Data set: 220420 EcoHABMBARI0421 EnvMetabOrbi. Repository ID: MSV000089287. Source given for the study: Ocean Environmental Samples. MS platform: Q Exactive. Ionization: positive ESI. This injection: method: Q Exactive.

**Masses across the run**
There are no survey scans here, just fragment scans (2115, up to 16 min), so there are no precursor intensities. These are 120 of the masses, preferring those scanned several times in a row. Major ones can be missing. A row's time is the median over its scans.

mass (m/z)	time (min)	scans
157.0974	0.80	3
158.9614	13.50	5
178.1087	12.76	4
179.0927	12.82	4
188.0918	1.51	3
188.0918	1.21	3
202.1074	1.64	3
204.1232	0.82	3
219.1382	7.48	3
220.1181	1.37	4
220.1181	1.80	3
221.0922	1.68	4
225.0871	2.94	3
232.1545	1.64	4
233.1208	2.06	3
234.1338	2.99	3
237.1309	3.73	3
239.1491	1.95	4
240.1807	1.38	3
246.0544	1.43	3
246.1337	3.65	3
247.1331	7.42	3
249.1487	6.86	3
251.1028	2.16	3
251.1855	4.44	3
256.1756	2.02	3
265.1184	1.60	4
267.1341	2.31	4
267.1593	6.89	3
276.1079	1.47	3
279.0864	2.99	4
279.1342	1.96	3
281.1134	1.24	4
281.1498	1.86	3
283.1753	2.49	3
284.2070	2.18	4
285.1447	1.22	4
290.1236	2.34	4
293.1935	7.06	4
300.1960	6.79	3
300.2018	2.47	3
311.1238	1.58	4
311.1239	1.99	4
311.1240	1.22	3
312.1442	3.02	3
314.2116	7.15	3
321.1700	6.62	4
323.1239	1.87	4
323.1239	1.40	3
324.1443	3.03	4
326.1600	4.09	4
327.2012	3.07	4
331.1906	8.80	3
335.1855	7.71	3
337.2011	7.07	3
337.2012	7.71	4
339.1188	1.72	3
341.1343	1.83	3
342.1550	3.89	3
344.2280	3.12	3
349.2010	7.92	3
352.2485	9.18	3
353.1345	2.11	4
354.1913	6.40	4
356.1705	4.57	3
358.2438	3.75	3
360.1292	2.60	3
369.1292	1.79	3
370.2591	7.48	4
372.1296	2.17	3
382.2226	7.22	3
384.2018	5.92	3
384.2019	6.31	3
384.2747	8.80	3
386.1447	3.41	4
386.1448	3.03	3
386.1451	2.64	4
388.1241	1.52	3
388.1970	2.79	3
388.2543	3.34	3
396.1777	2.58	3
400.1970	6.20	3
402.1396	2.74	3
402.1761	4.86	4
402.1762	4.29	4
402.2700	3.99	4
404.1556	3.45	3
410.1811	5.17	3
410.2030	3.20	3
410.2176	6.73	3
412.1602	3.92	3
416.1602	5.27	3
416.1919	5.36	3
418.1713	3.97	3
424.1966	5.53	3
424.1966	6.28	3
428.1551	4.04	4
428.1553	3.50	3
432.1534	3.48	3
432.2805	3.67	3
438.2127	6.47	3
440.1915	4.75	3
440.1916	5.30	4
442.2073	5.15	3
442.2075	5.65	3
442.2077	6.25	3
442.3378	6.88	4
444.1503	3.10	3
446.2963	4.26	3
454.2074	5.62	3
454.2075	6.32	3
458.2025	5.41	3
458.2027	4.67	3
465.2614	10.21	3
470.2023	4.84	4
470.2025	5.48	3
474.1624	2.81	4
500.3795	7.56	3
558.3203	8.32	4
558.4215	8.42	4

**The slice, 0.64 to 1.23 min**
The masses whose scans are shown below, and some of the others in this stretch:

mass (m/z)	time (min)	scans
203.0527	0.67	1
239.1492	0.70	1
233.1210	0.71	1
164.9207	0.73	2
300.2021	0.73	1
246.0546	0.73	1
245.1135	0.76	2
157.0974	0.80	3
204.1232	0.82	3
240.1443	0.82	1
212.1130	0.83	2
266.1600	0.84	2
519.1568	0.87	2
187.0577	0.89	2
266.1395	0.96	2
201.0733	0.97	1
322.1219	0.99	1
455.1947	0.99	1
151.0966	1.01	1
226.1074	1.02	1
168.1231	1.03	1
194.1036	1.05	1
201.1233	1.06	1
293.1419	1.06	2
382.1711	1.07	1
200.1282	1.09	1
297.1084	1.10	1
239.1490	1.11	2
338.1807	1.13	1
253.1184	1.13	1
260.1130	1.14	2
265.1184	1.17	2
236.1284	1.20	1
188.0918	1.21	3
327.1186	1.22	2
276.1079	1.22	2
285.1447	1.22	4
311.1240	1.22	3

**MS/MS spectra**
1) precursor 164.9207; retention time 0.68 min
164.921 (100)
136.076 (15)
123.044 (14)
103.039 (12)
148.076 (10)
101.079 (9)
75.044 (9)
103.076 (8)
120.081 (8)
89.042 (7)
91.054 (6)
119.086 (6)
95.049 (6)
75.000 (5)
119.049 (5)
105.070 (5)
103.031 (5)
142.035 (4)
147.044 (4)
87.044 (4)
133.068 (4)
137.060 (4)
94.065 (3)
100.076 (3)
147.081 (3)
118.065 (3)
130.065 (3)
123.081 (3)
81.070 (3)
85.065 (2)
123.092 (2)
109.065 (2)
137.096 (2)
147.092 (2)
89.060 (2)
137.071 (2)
No annotation.

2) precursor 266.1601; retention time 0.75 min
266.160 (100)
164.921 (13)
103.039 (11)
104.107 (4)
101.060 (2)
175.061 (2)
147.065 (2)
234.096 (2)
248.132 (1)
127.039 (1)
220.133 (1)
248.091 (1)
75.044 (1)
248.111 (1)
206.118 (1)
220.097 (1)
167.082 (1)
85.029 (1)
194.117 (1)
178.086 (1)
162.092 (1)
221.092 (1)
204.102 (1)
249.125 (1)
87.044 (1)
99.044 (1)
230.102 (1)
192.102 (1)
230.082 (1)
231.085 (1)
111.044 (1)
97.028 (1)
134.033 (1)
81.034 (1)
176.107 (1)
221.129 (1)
Ion formula probably C11H24NO6+. A better scan would help confirm this.
Assigned peaks: 75.044 C3H7O2+ (loss of C8H17NO4); 81.034 C5H5O+; 85.029 C4H5O2+; 87.044 C4H7O2+ (loss of C7H17NO4); 97.028 C5H5O2+; 99.044 C5H7O2+; 101.060 C5H9O2+ (loss of C6H15NO4); 103.039 C4H7O3+ (loss of C7H17NO3); 104.107 C5H14NO+ (loss of C6H10O5); 111.044 C6H7O2+; 127.039 C6H7O3+; 147.065 C6H11O4+ (loss of C5H13NO2); 162.092 C10H12NO+; 176.107 C11H14NO+; 178.086 C10H12NO2+; 194.117 C11H16NO2+; 266.160 precursor

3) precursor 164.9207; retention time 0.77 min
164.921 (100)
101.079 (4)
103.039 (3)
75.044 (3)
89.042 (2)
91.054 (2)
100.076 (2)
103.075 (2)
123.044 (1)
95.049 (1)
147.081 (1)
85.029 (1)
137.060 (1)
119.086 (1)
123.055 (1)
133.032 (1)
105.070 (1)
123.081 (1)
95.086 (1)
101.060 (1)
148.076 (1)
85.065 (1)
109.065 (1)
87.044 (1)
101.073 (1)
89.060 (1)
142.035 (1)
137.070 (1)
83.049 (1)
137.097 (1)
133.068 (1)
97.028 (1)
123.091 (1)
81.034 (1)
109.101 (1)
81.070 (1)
No annotation.

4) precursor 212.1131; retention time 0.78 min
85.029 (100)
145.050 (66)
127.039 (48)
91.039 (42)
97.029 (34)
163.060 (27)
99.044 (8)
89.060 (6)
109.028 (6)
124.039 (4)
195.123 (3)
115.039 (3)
Tentatively Methyl beta-galactoside, COC1OC(CO)C(O)C(O)C1O or a related isomer (C7H14O6, [M+NH4]+). Class: Organooxygen compounds.
Assigned peaks: 85.029 C4H5O2+; 89.060 C4H9O2+ (loss of C3H9NO4); 91.039 C3H7O3+ (loss of C4H11NO3); 97.029 C5H5O2+; 99.044 C5H7O2+; 109.028 C6H5O2+; 127.039 C6H7O3+; 145.050 C6H9O4+; 163.060 C6H11O5+

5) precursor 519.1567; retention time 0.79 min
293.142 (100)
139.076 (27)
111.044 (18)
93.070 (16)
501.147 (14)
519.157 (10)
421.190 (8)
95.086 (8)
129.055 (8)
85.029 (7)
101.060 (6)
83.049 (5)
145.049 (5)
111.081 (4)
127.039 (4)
Neutral losses: H2O to 501.147. Formula candidates: C26H28N2NaO6S+, score 0.52. Top candidate: [M+Na]+ of C26H28N2O6S. Under C26H28N2NaO6S+: fragments: 501.147 C26H26N2NaO5S+, 421.190 C26H26N2NaO2+, 145.049 C6H9O4+, 139.076 C8H11O2+, 129.055 C6H9O3+, 111.081 C7H11O+, 111.044 C6H7O2+, 101.060 C5H9O2+, 95.086 C7H11+, 93.070 C7H9+, 85.029 C4H5O2+, 83.049 C5H7O+.

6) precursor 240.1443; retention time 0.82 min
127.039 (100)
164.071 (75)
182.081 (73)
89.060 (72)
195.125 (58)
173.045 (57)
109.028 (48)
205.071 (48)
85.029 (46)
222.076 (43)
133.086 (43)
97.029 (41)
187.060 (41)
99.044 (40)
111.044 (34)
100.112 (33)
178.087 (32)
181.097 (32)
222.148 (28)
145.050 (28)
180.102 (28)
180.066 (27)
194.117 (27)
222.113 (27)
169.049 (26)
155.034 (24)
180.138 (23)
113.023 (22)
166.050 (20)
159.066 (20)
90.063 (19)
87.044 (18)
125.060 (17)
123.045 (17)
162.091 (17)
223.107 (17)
Ion formula probably C9H22NO6+. The call may need more than this one scan.

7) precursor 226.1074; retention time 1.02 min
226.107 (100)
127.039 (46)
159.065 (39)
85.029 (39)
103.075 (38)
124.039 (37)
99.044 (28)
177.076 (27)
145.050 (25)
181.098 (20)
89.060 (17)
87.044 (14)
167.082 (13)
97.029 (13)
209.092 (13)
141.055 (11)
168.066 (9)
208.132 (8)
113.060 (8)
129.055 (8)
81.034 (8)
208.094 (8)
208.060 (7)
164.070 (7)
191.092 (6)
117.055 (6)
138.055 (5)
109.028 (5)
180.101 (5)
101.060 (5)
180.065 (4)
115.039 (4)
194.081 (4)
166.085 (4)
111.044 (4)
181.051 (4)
Level 4: C11H15NO4 | [M+H]+.
Assigned peaks: 81.034 C5H5O+ (loss of C6H11NO3); 85.029 C4H5O2+ (loss of C7H11NO2); 87.044 C4H7O2+ (loss of C7H9NO2); 89.060 C4H9O2+ (loss of C7H7NO2); 97.029 C5H5O2+ (loss of C6H11NO2); 99.044 C5H7O2+ (loss of C6H9NO2); 101.060 C5H9O2+ (loss of C6H7NO2); 103.075 C5H11O2+ (loss of C6H5NO2); 109.028 C6H5O2+ (loss of C5H11NO2); 111.044 C6H7O2+ (loss of C5H9NO2); 113.060 C6H9O2+ (loss of C5H7NO2); 115.039 C5H7O3+ (loss of C6H9NO); 117.055 C5H9O3+ (loss of C6H7NO); 124.039 C6H6NO2+ (loss of C5H10O2); 127.039 C6H7O3+ (loss of C5H9NO); 129.055 C6H9O3+ (loss of C5H7NO); 138.055 C7H8NO2+ (loss of C4H8O2); 141.055 C7H9O3+ (loss of C4H7NO); 145.050 C6H9O4+ (loss of C5H7N); 159.065 C7H11O4+ (loss of C4H5N); 164.070 C9H10NO2+ (loss of C2H6O2); 168.066 C8H10NO3+ (loss of C3H6O); 180.065 C9H10NO3+ (loss of C2H6O); 194.081 C10H12NO3+ (loss of CH4O); 226.107 precursor

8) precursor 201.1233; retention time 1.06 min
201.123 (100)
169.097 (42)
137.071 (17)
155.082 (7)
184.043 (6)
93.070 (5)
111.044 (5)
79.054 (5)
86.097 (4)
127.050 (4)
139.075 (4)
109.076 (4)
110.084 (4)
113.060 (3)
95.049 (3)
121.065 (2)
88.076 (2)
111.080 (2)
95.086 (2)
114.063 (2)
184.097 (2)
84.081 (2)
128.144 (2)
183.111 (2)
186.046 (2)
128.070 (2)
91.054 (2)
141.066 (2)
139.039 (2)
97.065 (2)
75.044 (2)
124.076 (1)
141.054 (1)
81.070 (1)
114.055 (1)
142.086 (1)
Ion formula C9H17N2O3+; adduct and structure open.
Assigned peaks: 79.054 C6H7+ (loss of C3H10N2O3); 84.081 C5H10N+ (loss of C4H7NO3); 86.097 C5H12N+ (loss of C4H5NO3); 88.076 C4H10NO+ (loss of C5H7NO2); 93.070 C7H9+ (loss of C2H8N2O3); 95.049 C6H7O+ (loss of C3H10N2O2); 95.086 C7H11+ (loss of C2H6N2O3); 109.076 C6H9N2+ (loss of C3H8O3); 111.044 C6H7O2+ (loss of C3H10N2O); 111.080 C7H11O+ (loss of C2H6N2O2); 113.060 C6H9O2+ (loss of C3H8N2O); 121.065 C8H9O+; 127.050 C5H7N2O2+ (loss of C4H10O); 128.070 C6H10NO2+ (loss of C3H7NO); 137.071 C7H9N2O+; 155.082 C7H11N2O2+ (loss of C2H6O); 169.097 C8H13N2O2+ (loss of CH4O); 184.097 C9H14NO3+ (loss of NH3); 201.123 precursor

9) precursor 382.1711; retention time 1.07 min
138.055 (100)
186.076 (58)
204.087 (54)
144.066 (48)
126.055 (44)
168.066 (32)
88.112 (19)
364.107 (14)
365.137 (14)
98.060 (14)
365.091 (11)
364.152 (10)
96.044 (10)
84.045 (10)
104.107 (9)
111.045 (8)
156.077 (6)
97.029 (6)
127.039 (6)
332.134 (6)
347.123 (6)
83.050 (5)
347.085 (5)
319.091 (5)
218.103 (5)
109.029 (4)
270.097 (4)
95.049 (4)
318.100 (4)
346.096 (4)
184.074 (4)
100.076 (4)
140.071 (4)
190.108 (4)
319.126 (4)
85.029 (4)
Likely formula C15H27NO10 ([M+H]+, ion C15H28NO10+). Class: Organooxygen compounds.
Assigned peaks: 83.050 C5H7O+; 84.045 C4H6NO+; 88.112 C5H14N+; 95.049 C6H7O+; 96.044 C5H6NO+; 97.029 C5H5O2+; 98.060 C5H8NO+; 100.076 C5H10NO+; 104.107 C5H14NO+; 109.029 C6H5O2+; 111.045 C6H7O2+; 126.055 C6H8NO2+; 127.039 C6H7O3+; 138.055 C7H8NO2+; 144.066 C6H10NO3+; 168.066 C8H10NO3+; 186.076 C8H12NO4+ (loss of C7H16O6); 204.087 C8H14NO5+ (loss of C7H14O5); 218.103 C9H16NO5+ (loss of C6H12O5); 270.097 C12H16NO6+; 332.134 C14H22NO8+

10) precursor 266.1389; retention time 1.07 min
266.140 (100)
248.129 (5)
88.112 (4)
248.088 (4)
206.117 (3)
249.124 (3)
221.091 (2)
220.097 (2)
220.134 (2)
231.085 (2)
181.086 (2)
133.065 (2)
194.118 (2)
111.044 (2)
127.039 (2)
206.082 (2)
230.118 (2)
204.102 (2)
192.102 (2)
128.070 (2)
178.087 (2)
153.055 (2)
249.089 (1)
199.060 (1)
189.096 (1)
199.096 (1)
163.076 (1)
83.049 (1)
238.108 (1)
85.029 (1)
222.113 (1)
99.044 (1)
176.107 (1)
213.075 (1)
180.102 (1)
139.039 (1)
Ion formula C14H20NO4+; adduct and structure open.
Assigned peaks: 83.049 C5H7O+ (loss of C9H13NO3); 85.029 C4H5O2+ (loss of C10H15NO2); 88.112 C5H14N+ (loss of C9H6O4); 99.044 C5H7O2+ (loss of C9H13NO2); 111.044 C6H7O2+ (loss of C8H13NO2); 127.039 C6H7O3+ (loss of C8H13NO); 128.070 C6H10NO2+ (loss of C8H10O2); 133.065 C9H9O+ (loss of C5H11NO3); 139.039 C7H7O3+ (loss of C7H13NO); 153.055 C8H9O3+ (loss of C6H11NO); 163.076 C10H11O2+ (loss of C4H9NO2); 176.107 C11H14NO+ (loss of C3H6O3); 178.087 C10H12NO2+ (loss of C4H8O2); 180.102 C10H14NO2+ (loss of C4H6O2); 181.086 C10H13O3+ (loss of C4H7NO); 192.102 C11H14NO2+ (loss of C3H6O2); 194.118 C11H16NO2+ (loss of C3H4O2); 199.096 C10H15O4+ (loss of C4H5N); 204.102 C12H14NO2+ (loss of C2H6O2); 206.082 C11H12NO3+ (loss of C3H8O); 220.097 C12H14NO3+ (loss of C2H6O); 220.134 C13H18NO2+ (loss of CH2O2); 222.113 C12H16NO3+ (loss of C2H4O); 230.118 C14H16NO2+ (loss of 2 H2O); 238.108 C12H16NO4+ (loss of C2H4); 248.129 C14H18NO3+ (loss of H2O); 266.140 precursor

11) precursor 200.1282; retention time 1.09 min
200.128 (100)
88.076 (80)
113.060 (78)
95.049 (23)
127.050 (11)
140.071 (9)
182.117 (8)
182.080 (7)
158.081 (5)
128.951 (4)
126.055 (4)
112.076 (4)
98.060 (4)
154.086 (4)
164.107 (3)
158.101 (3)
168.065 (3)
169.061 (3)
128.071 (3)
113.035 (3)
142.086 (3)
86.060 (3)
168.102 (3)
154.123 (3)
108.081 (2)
Ion formula C10H18NO3+; adduct and structure open.
Assigned peaks: 88.076 C4H10NO+ (loss of C6H8O2); 95.049 C6H7O+ (loss of C4H11NO2); 98.060 C5H8NO+ (loss of C5H10O2); 112.076 C6H10NO+ (loss of C4H8O2); 113.060 C6H9O2+ (loss of C4H9NO); 126.055 C6H8NO2+ (loss of C4H10O); 140.071 C7H10NO2+ (loss of C3H8O); 154.086 C8H12NO2+ (loss of C2H6O); 158.081 C7H12NO3+ (loss of C3H6); 164.107 C10H14NO+ (loss of 2 H2O); 200.128 precursor

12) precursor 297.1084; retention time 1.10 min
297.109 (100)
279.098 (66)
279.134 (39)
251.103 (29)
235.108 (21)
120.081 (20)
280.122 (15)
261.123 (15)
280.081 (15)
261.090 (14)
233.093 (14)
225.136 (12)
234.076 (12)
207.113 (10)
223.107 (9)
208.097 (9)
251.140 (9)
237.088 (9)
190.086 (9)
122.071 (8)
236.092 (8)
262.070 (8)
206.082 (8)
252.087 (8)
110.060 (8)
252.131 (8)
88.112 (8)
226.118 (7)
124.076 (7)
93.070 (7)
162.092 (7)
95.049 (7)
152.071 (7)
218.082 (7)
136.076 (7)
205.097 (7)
Ion formula C13H17N2O6+; adduct and structure open.
Assigned peaks: 93.070 C7H9+; 95.049 C6H7O+; 110.060 C6H8NO+ (loss of C7H9NO5); 120.081 C8H10N+ (loss of C5H7NO6); 124.076 C7H10NO+ (loss of C6H7NO5); 136.076 C8H10NO+ (loss of C5H7NO5); 152.071 C8H10NO2+ (loss of C5H7NO4); 162.092 C10H12NO+ (loss of C3H5NO5); 190.086 C11H12NO2+ (loss of C2H5NO4); 205.097 C11H13N2O2+ (loss of C2H4O4); 206.082 C11H12NO3+ (loss of C2H5NO3); 207.113 C11H15N2O2+ (loss of C2H2O4); 208.097 C11H14NO3+ (loss of C2H3NO3); 218.082 C12H12NO3+ (loss of CH5NO3); 223.107 C11H15N2O3+ (loss of C2H2O3); 233.093 C12H13N2O3+ (loss of CH2O2 + H2O); 234.076 C12H12NO4+ (loss of CH5NO2); 235.108 C12H15N2O3+ (loss of CH2O3); 236.092 C12H14NO4+ (loss of CH3NO2); 237.088 C11H13N2O4+ (loss of C2H4O2); 251.103 C12H15N2O4+ (loss of CH2O2); 252.087 C12H14NO5+ (loss of CH3NO); 262.070 C13H12NO5+ (loss of H2O + NH3); 279.098 C13H15N2O5+ (loss of H2O); 280.081 C13H14NO6+ (loss of NH3); 297.109 precursor

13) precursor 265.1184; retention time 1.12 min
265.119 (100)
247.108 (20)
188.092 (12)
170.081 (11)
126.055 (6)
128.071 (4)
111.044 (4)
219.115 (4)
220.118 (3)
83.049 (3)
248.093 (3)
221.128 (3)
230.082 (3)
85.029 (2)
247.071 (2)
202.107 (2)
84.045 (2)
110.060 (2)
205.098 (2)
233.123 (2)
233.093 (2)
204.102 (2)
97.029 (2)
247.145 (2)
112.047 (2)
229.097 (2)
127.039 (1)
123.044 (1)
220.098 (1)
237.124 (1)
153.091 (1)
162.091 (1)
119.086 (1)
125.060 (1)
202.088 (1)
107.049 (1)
Ion formula C13H17N2O4+; adduct and structure open.
Assigned peaks: 83.049 C5H7O+ (loss of C8H10N2O3); 84.045 C4H6NO+ (loss of C9H11NO3); 85.029 C4H5O2+ (loss of C9H12N2O2); 97.029 C5H5O2+ (loss of C8H12N2O2); 107.049 C7H7O+ (loss of C6H10N2O3); 110.060 C6H8NO+ (loss of C7H9NO3); 111.044 C6H7O2+ (loss of C7H10N2O2); 119.086 C9H11+ (loss of C4H6N2O4); 123.044 C7H7O2+ (loss of C6H10N2O2); 125.060 C7H9O2+ (loss of C6H8N2O2); 126.055 C6H8NO2+ (loss of C7H9NO2); 127.039 C6H7O3+ (loss of C7H10N2O); 128.071 C6H10NO2+ (loss of C7H7NO2); 153.091 C9H13O2+ (loss of C4H4N2O2); 162.091 C10H12NO+ (loss of C3H5NO3); 170.081 C8H12NO3+ (loss of C5H5NO); 188.092 C8H14NO4+ (loss of C5H3N); 204.102 C12H14NO2+ (loss of CH3NO2); 205.098 C11H13N2O2+ (loss of C2H4O2); 220.098 C12H14NO3+ (loss of CH3NO); 221.128 C12H17N2O2+ (loss of CO2); 229.097 C13H13N2O2+ (loss of 2 H2O); 230.082 C13H12NO3+ (loss of H2O + NH3); 233.093 C12H13N2O3+ (loss of CH4O); 237.124 C12H17N2O3+ (loss of CO); 247.108 C13H15N2O3+ (loss of H2O); 248.093 C13H14NO4+ (loss of NH3); 265.119 precursor

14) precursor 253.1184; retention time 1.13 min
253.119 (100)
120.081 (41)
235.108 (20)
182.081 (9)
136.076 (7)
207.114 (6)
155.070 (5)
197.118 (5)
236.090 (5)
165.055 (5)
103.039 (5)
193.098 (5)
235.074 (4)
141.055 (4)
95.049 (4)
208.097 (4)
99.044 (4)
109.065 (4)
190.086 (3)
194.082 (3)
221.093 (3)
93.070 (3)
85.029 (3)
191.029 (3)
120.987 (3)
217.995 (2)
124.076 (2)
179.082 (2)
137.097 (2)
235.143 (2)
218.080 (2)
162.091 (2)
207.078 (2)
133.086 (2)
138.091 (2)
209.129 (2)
Likely formula C12H16N2O4 ([M+H]+, ion C12H17N2O4+).
Assigned peaks: 85.029 C4H5O2+ (loss of C8H12N2O2); 93.070 C7H9+ (loss of C5H8N2O4); 95.049 C6H7O+ (loss of C6H10N2O3); 99.044 C5H7O2+ (loss of C7H10N2O2); 103.039 C4H7O3+ (loss of C8H10N2O); 109.065 C7H9O+ (loss of C5H8N2O3); 120.081 C8H10N+ (loss of C4H7NO4); 124.076 C7H10NO+ (loss of C5H7NO3); 133.086 C6H13O3+ (loss of C6H4N2O); 136.076 C8H10NO+ (loss of C4H7NO3); 137.097 C9H13O+ (loss of C3H4N2O3); 138.091 C8H12NO+ (loss of C4H5NO3); 141.055 C7H9O3+ (loss of C5H8N2O); 155.070 C8H11O3+ (loss of C4H6N2O); 162.091 C10H12NO+ (loss of C2H5NO3); 165.055 C9H9O3+ (loss of C3H8N2O); 179.082 C9H11N2O2+ (loss of C3H6O2); 182.081 C9H12NO3+ (loss of C3H5NO); 190.086 C11H12NO2+ (loss of CH5NO2); 193.098 C10H13N2O2+ (loss of C2H4O2); 194.082 C10H12NO3+ (loss of C2H5NO); 197.118 C11H17O3+ (loss of CN2O); 208.097 C11H14NO3+ (loss of CH3NO); 209.129 C11H17N2O2+ (loss of CO2); 221.093 C11H13N2O3+ (loss of CH4O); 235.108 C12H15N2O3+ (loss of H2O); 253.119 precursor

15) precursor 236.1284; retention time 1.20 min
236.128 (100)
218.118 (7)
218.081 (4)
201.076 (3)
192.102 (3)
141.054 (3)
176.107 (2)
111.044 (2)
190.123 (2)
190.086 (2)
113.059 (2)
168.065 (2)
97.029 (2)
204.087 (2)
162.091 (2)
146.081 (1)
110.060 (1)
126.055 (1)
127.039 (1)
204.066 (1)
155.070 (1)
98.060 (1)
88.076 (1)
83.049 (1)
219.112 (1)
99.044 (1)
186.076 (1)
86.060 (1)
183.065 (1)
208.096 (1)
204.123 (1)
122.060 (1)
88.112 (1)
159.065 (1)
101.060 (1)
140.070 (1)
Ion formula C13H18NO3+; adduct and structure open.
Assigned peaks: 83.049 C5H7O+ (loss of C8H11NO2); 86.060 C4H8NO+ (loss of C9H10O2); 88.076 C4H10NO+ (loss of C9H8O2); 88.112 C5H14N+ (loss of C8H4O3); 97.029 C5H5O2+ (loss of C8H13NO); 98.060 C5H8NO+ (loss of C8H10O2); 99.044 C5H7O2+ (loss of C8H11NO); 101.060 C5H9O2+ (loss of C8H9NO); 110.060 C6H8NO+ (loss of C7H10O2); 111.044 C6H7O2+ (loss of C7H11NO); 113.059 C6H9O2+ (loss of C7H9NO); 122.060 C7H8NO+ (loss of C6H10O2); 126.055 C6H8NO2+ (loss of C7H10O); 127.039 C6H7O3+ (loss of C7H11N); 140.070 C7H10NO2+ (loss of C6H8O); 141.054 C7H9O3+ (loss of C6H9N); 146.081 C6H12NO3+ (loss of C7H6); 155.070 C8H11O3+ (loss of C5H7N); 162.091 C10H12NO+ (loss of C3H6O2); 168.065 C8H10NO3+ (loss of C5H8); 176.107 C11H14NO+ (loss of C2H4O2); 190.086 C11H12NO2+ (loss of C2H6O); 190.123 C12H16NO+ (loss of CH2O2); 192.102 C11H14NO2+ (loss of C2H4O); 208.096 C11H14NO3+ (loss of C2H4); 218.118 C13H16NO2+ (loss of H2O); 236.128 precursor

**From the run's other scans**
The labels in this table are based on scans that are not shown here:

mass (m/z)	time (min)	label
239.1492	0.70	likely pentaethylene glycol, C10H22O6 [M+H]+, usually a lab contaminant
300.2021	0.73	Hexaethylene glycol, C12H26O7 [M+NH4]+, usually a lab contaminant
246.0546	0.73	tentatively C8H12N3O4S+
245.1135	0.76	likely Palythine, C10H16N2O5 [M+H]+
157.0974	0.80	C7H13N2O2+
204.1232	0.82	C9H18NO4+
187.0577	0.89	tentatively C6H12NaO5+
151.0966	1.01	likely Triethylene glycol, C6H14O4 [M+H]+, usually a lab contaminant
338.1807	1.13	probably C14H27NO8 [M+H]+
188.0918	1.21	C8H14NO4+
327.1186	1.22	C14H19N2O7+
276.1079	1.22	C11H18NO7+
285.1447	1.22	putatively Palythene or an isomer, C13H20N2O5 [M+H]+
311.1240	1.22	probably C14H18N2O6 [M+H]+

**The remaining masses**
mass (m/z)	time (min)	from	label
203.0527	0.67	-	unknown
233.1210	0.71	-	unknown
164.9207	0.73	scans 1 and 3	unknown
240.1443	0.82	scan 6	tentatively C9H22NO6+
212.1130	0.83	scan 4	tentatively Methyl beta-galactoside or an isomer, C7H14O6 [M+NH4]+
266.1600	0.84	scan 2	tentatively C11H24NO6+
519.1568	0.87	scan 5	unknown
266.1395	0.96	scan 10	C14H20NO4+
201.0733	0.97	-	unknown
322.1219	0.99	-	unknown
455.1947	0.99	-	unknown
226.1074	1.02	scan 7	probably C11H15NO4 [M+H]+
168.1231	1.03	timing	probably [M+NH4]+ of the molecule that gives 151.0966 (likely Triethylene glycol), usually a lab contaminant
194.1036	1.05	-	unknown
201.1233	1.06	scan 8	C9H17N2O3+
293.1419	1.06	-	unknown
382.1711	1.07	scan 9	probably C15H27NO10 [M+H]+
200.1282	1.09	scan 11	C10H18NO3+
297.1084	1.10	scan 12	C13H17N2O6+
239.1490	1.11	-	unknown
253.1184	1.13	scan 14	probably C12H16N2O4 [M+H]+
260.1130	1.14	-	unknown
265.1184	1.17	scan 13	C13H17N2O4+
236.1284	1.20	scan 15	C13H18NO3+

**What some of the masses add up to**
- At 1.01 min, 2 masses probably come from one molecule, likely Triethylene glycol (C6H14O4), usually a lab contaminant: 151.0966 [M+H]+ and 168.1231 [M+NH4]+.